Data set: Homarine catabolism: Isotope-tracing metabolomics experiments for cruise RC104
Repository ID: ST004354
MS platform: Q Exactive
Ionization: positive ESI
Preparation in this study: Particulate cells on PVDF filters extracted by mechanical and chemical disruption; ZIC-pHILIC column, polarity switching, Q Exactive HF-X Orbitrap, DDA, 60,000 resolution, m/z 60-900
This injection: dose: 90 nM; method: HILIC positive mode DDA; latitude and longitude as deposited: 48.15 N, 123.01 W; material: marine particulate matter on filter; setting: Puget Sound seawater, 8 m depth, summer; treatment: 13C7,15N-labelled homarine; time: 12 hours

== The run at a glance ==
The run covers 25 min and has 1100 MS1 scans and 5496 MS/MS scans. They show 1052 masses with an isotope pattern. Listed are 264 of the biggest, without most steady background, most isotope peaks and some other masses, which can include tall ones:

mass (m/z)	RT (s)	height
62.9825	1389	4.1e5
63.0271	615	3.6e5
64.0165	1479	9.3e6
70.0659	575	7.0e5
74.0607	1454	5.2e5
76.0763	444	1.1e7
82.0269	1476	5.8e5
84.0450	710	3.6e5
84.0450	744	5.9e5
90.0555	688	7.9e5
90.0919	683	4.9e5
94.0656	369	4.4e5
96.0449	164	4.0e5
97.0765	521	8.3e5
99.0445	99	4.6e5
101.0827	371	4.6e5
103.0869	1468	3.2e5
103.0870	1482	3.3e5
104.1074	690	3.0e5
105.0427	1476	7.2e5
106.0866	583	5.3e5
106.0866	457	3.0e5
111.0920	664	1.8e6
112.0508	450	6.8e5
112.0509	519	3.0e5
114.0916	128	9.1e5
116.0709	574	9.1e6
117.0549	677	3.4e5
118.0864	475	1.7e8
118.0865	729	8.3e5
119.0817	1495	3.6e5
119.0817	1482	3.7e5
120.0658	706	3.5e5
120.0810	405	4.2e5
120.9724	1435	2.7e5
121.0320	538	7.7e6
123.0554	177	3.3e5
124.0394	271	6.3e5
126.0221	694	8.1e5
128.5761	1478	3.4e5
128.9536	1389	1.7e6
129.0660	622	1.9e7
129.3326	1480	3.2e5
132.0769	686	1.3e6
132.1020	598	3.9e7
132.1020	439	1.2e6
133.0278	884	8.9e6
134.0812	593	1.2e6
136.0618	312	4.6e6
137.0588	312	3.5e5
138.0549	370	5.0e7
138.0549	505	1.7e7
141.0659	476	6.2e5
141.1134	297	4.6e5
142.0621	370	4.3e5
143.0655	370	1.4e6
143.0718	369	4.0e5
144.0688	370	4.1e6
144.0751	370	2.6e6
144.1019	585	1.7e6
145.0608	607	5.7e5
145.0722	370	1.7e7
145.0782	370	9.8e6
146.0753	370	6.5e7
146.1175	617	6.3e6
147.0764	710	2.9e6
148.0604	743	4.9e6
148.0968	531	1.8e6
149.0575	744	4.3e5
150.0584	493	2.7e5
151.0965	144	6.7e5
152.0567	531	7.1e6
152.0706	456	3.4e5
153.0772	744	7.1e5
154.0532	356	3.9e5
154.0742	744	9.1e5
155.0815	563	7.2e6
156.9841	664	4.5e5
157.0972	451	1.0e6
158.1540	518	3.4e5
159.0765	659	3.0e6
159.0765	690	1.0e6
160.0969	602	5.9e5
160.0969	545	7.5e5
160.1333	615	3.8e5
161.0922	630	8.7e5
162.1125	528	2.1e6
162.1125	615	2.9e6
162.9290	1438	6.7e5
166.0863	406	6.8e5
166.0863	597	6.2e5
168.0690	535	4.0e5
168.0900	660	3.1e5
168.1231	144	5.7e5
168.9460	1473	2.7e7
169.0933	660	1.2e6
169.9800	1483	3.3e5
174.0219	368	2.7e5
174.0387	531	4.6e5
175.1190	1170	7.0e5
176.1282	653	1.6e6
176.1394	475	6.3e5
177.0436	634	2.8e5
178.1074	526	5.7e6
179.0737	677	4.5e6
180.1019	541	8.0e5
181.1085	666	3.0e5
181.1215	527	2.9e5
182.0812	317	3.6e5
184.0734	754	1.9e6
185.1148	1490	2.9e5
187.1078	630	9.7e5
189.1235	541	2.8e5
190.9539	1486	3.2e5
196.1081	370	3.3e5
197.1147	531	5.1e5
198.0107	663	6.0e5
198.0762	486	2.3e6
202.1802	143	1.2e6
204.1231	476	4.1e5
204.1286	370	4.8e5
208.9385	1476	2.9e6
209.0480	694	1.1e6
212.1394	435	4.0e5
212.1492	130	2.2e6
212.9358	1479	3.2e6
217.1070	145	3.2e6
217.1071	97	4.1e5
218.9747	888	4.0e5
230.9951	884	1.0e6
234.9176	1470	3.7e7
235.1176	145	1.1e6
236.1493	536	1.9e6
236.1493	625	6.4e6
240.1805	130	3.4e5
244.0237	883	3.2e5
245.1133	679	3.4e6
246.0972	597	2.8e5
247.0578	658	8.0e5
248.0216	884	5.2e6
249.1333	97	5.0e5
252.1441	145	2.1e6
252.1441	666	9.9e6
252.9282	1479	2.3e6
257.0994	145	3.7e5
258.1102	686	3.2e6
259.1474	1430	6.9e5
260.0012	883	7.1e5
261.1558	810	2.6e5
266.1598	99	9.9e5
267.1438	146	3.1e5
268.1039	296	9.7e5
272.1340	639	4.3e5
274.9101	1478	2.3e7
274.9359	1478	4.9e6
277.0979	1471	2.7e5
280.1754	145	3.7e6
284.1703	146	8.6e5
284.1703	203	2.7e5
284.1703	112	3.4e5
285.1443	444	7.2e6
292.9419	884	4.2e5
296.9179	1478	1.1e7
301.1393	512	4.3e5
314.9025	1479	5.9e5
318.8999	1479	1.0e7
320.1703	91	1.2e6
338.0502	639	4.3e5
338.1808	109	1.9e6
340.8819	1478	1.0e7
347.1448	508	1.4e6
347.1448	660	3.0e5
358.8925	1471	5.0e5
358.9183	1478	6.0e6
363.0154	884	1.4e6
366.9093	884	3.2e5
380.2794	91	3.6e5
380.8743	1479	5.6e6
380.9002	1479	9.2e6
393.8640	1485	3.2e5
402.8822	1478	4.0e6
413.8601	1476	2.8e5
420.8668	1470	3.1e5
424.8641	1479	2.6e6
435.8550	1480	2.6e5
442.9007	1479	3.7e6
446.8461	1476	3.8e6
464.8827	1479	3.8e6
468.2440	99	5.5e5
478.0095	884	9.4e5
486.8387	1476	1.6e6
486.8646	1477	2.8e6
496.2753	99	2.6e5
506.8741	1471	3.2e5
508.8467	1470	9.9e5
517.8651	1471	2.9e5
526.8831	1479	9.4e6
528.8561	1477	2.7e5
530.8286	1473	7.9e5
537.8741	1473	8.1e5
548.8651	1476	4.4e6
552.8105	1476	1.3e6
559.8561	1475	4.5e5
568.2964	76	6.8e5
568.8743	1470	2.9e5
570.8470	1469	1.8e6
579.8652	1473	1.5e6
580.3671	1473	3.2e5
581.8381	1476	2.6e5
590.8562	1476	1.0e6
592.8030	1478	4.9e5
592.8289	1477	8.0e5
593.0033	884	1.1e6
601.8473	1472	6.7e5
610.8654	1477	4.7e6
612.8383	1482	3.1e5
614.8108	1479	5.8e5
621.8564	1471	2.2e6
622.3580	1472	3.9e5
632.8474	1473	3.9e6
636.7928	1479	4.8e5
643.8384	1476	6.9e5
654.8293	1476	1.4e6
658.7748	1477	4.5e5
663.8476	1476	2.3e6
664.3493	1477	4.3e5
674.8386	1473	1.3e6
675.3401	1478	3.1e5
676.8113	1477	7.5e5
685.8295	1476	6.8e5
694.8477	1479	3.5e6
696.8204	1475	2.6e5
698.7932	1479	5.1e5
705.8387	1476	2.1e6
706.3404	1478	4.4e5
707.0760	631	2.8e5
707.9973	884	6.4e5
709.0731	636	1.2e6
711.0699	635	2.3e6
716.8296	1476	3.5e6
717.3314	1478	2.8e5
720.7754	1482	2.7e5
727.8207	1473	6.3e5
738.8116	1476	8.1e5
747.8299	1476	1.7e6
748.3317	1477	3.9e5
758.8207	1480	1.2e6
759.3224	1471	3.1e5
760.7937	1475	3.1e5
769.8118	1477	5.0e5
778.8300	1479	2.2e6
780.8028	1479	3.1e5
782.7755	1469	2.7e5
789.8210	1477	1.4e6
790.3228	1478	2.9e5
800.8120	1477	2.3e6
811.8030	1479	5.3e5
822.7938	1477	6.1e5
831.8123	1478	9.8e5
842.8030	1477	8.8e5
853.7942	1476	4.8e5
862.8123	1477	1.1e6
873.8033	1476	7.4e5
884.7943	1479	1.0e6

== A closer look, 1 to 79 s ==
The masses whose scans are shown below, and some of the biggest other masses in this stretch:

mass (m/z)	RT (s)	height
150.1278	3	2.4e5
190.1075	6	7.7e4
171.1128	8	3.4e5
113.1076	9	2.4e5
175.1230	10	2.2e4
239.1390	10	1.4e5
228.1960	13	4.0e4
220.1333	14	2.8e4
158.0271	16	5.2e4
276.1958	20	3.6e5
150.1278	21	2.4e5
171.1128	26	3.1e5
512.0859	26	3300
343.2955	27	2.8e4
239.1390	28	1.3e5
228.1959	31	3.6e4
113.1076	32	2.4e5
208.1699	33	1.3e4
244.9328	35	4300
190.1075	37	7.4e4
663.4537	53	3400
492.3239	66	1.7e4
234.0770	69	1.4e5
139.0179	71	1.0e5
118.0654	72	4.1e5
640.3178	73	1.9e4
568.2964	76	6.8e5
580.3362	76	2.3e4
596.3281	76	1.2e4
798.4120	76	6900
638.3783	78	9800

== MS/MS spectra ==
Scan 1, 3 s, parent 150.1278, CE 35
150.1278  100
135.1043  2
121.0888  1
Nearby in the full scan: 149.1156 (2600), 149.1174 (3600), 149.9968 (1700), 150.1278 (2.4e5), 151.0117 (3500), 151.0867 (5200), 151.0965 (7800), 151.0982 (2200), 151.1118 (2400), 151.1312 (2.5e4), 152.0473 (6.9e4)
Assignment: The ion is C10H16N+. Estimated probability 1.00.
Fragment ions:
- 150.1278 C10H16N+ precursor
- 135.1043 C9H13N+•
- 121.0888 C8H11N+•

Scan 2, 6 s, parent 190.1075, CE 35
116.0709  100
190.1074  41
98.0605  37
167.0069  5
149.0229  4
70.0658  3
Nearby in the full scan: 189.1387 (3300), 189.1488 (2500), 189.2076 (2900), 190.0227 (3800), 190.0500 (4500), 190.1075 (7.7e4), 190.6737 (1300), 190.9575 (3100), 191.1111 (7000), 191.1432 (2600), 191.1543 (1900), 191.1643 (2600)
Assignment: The ion is C8H16NO4+. Estimated probability 1.00.
Fragment ions:
- 190.1074 C8H16NO4+ precursor
- 116.0709 C5H10NO2+ (C3H6O2 lost)
- 98.0605 C5H8NO+ (C3H8O3 lost)

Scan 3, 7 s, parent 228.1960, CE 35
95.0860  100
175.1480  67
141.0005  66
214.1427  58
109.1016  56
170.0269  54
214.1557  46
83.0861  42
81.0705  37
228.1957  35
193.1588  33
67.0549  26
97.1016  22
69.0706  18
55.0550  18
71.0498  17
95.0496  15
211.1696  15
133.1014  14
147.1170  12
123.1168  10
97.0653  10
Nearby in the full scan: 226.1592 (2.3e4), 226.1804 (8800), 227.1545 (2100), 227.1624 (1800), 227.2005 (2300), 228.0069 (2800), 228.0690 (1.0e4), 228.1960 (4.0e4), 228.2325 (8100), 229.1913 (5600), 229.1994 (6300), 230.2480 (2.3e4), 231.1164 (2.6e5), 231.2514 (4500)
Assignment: The ion is C13H26NO2+. Estimated probability 1.00.
Fragment ions:
- 228.1957 C13H26NO2+ precursor
- 211.1696 C13H23O2+ (NH3 lost)
- 193.1588 C13H21O+ (H2O + NH3 lost)
- 175.1480 C13H19+ (2 H2O + NH3 lost)
- 147.1170 C11H15+
- 133.1014 C10H13+
- 123.1168 C9H15+
- 109.1016 C8H13+
- 97.1016 C7H13+
- 97.0653 C6H9O+
- 95.0860 C7H11+
- 95.0496 C6H7O+
- 83.0861 C6H11+
- 81.0705 C6H9+
- 71.0498 C4H7O+
- 69.0706 C5H9+
- 67.0549 C5H7+
- 55.0550 C4H7+

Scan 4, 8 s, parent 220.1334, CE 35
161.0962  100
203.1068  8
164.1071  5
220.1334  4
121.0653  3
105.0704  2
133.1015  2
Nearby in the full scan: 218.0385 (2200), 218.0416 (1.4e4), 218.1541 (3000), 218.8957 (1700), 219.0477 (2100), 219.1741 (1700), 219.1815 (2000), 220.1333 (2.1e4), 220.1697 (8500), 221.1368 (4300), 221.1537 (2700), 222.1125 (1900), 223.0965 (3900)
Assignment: The ion is C13H18NO2+. Estimated probability 0.98.
Fragment ions:
- 220.1334 C13H18NO2+ precursor
- 203.1068 C13H15O2+ (NH3 lost)
- 164.1071 C10H14NO+ (C3H4O lost)
- 161.0962 C11H13O+ (C2H5NO lost)

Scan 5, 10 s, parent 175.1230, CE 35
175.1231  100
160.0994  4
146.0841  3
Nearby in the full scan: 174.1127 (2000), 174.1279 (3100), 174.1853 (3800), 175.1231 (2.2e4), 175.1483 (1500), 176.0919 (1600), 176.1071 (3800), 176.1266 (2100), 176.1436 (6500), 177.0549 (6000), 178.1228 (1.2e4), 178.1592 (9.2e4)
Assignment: Likely formula C11H14N2 ([M+H]+, ion C11H15N2+). Estimated probability 0.91.
Fragment ions:
- 175.1231 C11H15N2+ precursor
- 160.0994 C10H12N2+•
- 146.0841 C9H10N2+•

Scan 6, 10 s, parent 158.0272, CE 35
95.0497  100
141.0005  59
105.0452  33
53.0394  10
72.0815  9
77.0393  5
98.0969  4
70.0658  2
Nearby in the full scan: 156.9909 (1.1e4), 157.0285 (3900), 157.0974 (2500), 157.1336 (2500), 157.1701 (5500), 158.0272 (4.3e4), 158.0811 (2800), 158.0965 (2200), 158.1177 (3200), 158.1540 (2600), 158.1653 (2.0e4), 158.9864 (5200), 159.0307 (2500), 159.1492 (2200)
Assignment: C6H7NO2S, seen as [M+H]+. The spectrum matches Benzenesulfonamide, N=S(=O)(O)c1ccccc1 (MSI level 2).
Fragment ions:
- 141.0005 C6H5O2S+ (NH3 lost)
- 95.0497 C6H7O+ (HNOS lost)
- 77.0393 C6H5+ phenyl
- 53.0394 C4H5+

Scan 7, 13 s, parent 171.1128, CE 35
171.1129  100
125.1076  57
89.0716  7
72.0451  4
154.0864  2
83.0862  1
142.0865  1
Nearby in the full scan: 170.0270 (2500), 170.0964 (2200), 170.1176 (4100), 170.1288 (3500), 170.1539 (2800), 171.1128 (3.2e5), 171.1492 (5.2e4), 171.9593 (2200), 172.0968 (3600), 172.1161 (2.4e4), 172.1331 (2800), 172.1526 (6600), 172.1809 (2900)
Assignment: Likely formula C8H14N2O2 ([M+H]+, ion C8H15N2O2+). Estimated probability 0.85. Likely class: Carboxylic acids and derivatives.
Fragment ions:
- 171.1129 C8H15N2O2+ precursor
- 154.0864 C8H12NO2+ (NH3 lost)
- 125.1076 C7H13N2+ (CH2O2 lost)
- 89.0716 C3H9N2O+ (C5H6O lost)
- 72.0451 C3H6NO+ (C5H9NO lost)

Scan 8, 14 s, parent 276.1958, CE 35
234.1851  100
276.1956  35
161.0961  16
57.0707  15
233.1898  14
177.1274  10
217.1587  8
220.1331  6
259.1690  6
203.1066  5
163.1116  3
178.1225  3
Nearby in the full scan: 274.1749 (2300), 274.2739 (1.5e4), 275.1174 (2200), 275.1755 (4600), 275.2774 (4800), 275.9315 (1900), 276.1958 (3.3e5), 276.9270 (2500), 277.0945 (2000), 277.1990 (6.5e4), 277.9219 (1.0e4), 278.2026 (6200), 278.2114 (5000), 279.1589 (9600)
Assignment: The ion is C17H26NO2+. Estimated probability 0.93.
Ranked candidates for C17H25NO2 [M+H]+:
- CC(C)(C)c1cc(C2CC(=O)N2)cc(C(C)(C)C)c1O (in silico) 10%
- 3-(3,5-ditert-butyl-2-hydroxyphenyl)prop-2-enamide, CC(C)(C)c1cc(C=CC(N)=O)c(O)c(C(C)(C)C)c1 3%
- other 87%
Fragment ions:
- 276.1956 C17H26NO2+ precursor
- 234.1851 C15H24NO+ (C2H2O lost)
- 233.1898 C16H25O+ (HNCO lost)
- 220.1331 C13H18NO2+ (C4H8 lost)
- 217.1587 C15H21O+ (C2H5NO lost)
- 203.1066 C13H15O2+ (C4H11N lost)
- 177.1274 C12H17O+ (C5H9NO lost)
- 161.0961 C11H13O+
- 57.0707 C4H9+

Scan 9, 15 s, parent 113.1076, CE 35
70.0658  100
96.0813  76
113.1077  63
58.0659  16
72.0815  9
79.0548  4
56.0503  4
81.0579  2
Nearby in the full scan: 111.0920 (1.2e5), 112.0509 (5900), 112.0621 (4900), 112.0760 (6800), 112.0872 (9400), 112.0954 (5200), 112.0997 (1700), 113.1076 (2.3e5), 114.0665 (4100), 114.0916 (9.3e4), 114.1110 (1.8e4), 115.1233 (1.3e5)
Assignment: Likely formula C6H12N2 ([M+H]+, ion C6H13N2+). Estimated probability 0.96.
Fragment ions:
- 113.1077 C6H13N2+ precursor
- 96.0813 C6H10N+ (NH3 lost)
- 72.0815 C4H10N+ (C2H3N lost)
- 70.0658 C4H8N+ (C2H5N lost)
- 58.0659 C3H8N+ (C3H5N lost)

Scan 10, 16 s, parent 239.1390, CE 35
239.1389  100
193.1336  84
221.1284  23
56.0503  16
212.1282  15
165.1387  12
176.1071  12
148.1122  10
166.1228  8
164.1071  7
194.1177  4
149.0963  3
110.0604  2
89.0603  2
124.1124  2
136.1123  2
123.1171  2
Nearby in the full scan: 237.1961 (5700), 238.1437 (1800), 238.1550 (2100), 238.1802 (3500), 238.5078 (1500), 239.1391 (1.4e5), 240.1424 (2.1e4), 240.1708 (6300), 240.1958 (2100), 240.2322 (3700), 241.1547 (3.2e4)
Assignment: The ion is C12H19N2O3+. Estimated probability 0.98. Likely class: Carboxylic acids and derivatives.
Fragment ions:
- 239.1389 C12H19N2O3+ precursor
- 221.1284 C12H17N2O2+ (H2O lost)
- 212.1282 C11H18NO3+ (HCN lost)
- 194.1177 C11H16NO2+ (CH3NO lost)
- 193.1336 C11H17N2O+ (CH2O2 lost)
- 176.1071 C11H14NO+ (CH5NO2 lost)
- 166.1228 C10H16NO+ (C2H3NO2 lost)
- 165.1387 C10H17N2+ (C2H2O3 lost)
- 164.1071 C10H14NO+ (C2H5NO2 lost)
- 148.1122 C10H14N+ (C2H5NO3 lost)
- 56.0503 C3H6N+

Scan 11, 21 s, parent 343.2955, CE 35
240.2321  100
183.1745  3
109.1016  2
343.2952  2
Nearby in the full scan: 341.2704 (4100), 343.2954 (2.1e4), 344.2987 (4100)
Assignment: Putatively Lauramidopropyl betaine (C19H39N2O3, [M]+): CCCCCCCCCCCC(=O)NCCC[N+](C)(C)CC(=O)O The spectrum does not place double bonds or branches.
Fragment ions:
- 343.2952 C19H39N2O3+ precursor
- 240.2321 C15H30NO+
- 109.1016 C8H13+

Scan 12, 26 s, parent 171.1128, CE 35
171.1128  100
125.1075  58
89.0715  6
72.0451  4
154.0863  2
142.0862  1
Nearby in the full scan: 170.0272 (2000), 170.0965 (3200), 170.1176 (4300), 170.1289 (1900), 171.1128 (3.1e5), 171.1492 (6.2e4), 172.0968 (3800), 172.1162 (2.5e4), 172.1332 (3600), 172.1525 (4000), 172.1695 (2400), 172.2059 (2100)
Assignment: The ion is C8H15N2O2+. Estimated probability 0.99.
Fragment ions:
- 171.1128 C8H15N2O2+ precursor
- 125.1075 C7H13N2+ (CH2O2 lost)
- 89.0715 C3H9N2O+ (C5H6O lost)
- 72.0451 C3H6NO+ (C5H9NO lost)

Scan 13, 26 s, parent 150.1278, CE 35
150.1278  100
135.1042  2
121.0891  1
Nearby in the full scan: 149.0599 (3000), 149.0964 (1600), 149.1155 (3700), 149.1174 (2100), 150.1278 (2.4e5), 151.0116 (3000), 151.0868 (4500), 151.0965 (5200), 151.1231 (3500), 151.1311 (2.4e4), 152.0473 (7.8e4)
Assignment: The ion is C10H16N+. Estimated probability 1.00.
Fragment ions:
- 150.1278 C10H16N+ precursor
- 135.1042 C9H13N+•
- 121.0891 C8H11N+•

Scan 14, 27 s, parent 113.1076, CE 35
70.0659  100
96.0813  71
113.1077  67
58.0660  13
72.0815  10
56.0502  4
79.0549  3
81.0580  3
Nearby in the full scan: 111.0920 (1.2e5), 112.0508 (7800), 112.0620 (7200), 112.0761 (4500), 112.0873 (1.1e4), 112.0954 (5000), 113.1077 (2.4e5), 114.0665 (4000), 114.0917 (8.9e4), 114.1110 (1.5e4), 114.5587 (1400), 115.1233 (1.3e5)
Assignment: Likely formula C6H12N2 ([M+H]+, ion C6H13N2+). Estimated probability 0.96.
Fragment ions:
- 113.1077 C6H13N2+ precursor
- 96.0813 C6H10N+ (NH3 lost)
- 72.0815 C4H10N+ (C2H3N lost)
- 70.0659 C4H8N+ (C2H5N lost)
- 58.0660 C3H8N+ (C3H5N lost)

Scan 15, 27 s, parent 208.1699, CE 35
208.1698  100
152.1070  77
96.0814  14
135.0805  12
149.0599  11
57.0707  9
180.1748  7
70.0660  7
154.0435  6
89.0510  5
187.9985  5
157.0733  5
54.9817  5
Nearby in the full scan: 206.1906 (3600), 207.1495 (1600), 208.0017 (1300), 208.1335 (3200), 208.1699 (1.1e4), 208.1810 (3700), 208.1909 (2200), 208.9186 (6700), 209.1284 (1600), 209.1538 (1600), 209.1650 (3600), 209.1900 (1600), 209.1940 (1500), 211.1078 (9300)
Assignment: The ion is C13H22NO+. Estimated probability 0.98.
Ranked candidates for C13H21NO [M+H]+:
- 4-[2-(tert-butylamino)ethyl]-2-methylphenol, Cc1cc(CCNC(C)(C)C)ccc1O 13%
- 4-[3-(tert-butylamino)propyl]phenol, CC(C)(C)NCCCc1ccc(O)cc1 6%
- other 81%
Fragment ions:
- 208.1698 C13H22NO+ precursor
- 180.1748 C12H22N+ (CO lost)
- 152.1070 C9H14NO+ (C4H8 lost)
- 135.0805 C9H11O+ (C4H11N lost)
- 96.0814 C6H10N+
- 70.0660 C4H8N+
- 57.0707 C4H9+

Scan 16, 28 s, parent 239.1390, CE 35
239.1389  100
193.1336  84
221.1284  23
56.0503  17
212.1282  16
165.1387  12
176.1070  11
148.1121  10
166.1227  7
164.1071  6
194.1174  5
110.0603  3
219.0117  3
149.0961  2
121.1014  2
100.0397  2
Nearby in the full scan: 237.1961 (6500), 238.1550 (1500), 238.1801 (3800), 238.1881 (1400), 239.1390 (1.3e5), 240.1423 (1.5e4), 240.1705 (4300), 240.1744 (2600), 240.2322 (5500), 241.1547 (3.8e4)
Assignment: The ion is C12H19N2O3+. Estimated probability 0.98.
Fragment ions:
- 239.1389 C12H19N2O3+ precursor
- 221.1284 C12H17N2O2+ (H2O lost)
- 212.1282 C11H18NO3+ (HCN lost)
- 194.1174 C11H16NO2+ (CH3NO lost)
- 193.1336 C11H17N2O+ (CH2O2 lost)
- 176.1070 C11H14NO+ (CH5NO2 lost)
- 166.1227 C10H16NO+ (C2H3NO2 lost)
- 165.1387 C10H17N2+ (C2H2O3 lost)
- 164.1071 C10H14NO+ (C2H5NO2 lost)
- 148.1121 C10H14N+ (C2H5NO3 lost)
- 56.0503 C3H6N+

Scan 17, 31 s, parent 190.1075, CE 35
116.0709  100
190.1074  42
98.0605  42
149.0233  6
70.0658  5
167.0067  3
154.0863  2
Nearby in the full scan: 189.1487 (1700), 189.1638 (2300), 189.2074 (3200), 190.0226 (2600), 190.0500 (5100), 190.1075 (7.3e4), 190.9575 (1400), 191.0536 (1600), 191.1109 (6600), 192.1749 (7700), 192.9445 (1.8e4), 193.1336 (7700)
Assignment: The ion is C8H16NO4+. Estimated probability 1.00.
Fragment ions:
- 190.1074 C8H16NO4+ precursor
- 116.0709 C5H10NO2+ (C3H6O2 lost)
- 98.0605 C5H8NO+ (C3H8O3 lost)
- 70.0658 C4H8N+

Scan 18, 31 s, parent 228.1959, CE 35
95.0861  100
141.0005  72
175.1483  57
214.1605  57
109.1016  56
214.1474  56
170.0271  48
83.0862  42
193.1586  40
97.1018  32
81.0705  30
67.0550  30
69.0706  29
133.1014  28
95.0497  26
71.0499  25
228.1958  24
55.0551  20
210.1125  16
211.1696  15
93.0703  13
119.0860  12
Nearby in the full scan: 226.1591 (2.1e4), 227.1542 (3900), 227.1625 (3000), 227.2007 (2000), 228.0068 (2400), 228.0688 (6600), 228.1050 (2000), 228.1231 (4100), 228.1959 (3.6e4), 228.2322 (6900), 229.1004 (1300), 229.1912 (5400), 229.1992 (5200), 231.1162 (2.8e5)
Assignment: The ion is C13H26NO2+. Estimated probability 1.00.
Fragment ions:
- 228.1958 C13H26NO2+ precursor
- 211.1696 C13H23O2+ (NH3 lost)
- 193.1586 C13H21O+ (H2O + NH3 lost)
- 175.1483 C13H19+ (2 H2O + NH3 lost)
- 133.1014 C10H13+
- 119.0860 C9H11+
- 109.1016 C8H13+
- 97.1018 C7H13+
- 95.0861 C7H11+
- 95.0497 C6H7O+
- 93.0703 C7H9+
- 83.0862 C6H11+
- 81.0705 C6H9+
- 71.0499 C4H7O+
- 69.0706 C5H9+
- 67.0550 C5H7+
- 55.0551 C4H7+

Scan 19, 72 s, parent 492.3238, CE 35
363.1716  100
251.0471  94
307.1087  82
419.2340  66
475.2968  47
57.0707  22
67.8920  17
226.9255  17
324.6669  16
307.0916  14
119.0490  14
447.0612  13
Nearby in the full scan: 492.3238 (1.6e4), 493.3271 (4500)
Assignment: The ion is C28H47NO4P+.

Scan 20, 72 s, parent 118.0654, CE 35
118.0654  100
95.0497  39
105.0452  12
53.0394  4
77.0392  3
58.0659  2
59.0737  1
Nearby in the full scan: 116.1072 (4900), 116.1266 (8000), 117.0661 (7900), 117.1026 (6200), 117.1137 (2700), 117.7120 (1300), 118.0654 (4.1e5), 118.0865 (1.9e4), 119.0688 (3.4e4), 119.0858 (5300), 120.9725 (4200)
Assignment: Tentative composition C8H8N+.

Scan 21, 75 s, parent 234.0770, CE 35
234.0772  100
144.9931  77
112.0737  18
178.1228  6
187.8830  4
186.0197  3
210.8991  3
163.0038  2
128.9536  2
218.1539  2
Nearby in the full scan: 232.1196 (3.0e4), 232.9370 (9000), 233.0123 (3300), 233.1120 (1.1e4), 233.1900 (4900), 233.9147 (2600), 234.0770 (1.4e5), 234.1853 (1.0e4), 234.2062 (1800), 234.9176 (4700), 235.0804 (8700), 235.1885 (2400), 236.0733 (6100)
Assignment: [M+Na]+ of C7H17NO4S; best candidate, uncertain: C[N+](C)(CCO)CCCS(=O)(=O)[O-]. Estimated probability 0.54. Likely class: Organic sulfonic acids and derivatives.
Ranked candidates for C7H17NO4S [M+Na]+:
- C[N+](C)(CCO)CCCS(=O)(=O)[O-] 54%
- other 46%
Fragment ions:
- 234.0772 C7H17NNaO4S+ precursor
- 144.9931 C3H6NaO3S+ (C4H11NO lost)
- 112.0737 C4H11NNaO+

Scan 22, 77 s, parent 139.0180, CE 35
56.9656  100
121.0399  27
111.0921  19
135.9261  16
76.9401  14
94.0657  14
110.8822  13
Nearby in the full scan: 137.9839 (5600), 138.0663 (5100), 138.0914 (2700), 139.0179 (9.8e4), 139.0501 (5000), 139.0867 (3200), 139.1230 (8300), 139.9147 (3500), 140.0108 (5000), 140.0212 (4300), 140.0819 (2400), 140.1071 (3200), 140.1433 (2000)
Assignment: Likely inorganic or metal-containing ion. Estimated probability 0.65.

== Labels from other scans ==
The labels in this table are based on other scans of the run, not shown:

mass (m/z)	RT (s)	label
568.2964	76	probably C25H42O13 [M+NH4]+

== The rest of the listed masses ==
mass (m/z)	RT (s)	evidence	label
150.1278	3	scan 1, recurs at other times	C10H16N+ (perhaps background, or a peak's tail)
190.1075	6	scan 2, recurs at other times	C8H16NO4+ (perhaps background, or a peak's tail)
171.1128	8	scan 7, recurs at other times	probably C8H14N2O2 [M+H]+ (perhaps background, or a peak's tail)
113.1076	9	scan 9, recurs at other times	probably C6H12N2 [M+H]+ (perhaps background, or a peak's tail)
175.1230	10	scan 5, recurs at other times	probably C11H14N2 [M+H]+ (perhaps background, or a peak's tail)
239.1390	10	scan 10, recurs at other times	C12H19N2O3+ (perhaps background, or a peak's tail)
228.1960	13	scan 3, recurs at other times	C13H26NO2+ (perhaps background, or a peak's tail)
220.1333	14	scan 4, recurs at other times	C13H18NO2+ (perhaps background, or a peak's tail)
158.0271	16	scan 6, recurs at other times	putatively Benzenesulfonamide, C6H7NO2S [M+H]+ (perhaps background, or a peak's tail)
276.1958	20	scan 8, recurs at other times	C17H26NO2+ (perhaps background, or a peak's tail)
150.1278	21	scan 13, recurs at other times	C10H16N+ (perhaps background, or a peak's tail)
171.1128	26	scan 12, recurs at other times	C8H15N2O2+ (perhaps background, or a peak's tail)
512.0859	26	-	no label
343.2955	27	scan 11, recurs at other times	putatively Lauramidopropyl betaine or an isomer, C19H39N2O3 [M]+, usually a lab contaminant (perhaps background, or a peak's tail)
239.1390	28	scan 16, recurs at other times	C12H19N2O3+ (perhaps background, or a peak's tail)
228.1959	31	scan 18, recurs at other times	C13H26NO2+ (perhaps background, or a peak's tail)
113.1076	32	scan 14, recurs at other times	probably C6H12N2 [M+H]+ (perhaps background, or a peak's tail)
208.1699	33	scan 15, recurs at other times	C13H22NO+ (perhaps background, or a peak's tail)
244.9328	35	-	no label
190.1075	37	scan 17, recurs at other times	C8H16NO4+ (perhaps background, or a peak's tail)
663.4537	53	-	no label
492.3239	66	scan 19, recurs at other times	probably C28H47NO4P+ (perhaps background, or a peak's tail)
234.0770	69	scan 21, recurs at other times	tentatively C[N+](C)(CCO)CCCS(=O)(=O)[O-], C7H17NO4S [M+Na]+, usually a lab contaminant (perhaps background, or a peak's tail)
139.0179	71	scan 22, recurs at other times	probably an inorganic or metal-containing ion (perhaps background, or a peak's tail)
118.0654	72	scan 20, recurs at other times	tentatively C8H8N+ (perhaps background, or a peak's tail)
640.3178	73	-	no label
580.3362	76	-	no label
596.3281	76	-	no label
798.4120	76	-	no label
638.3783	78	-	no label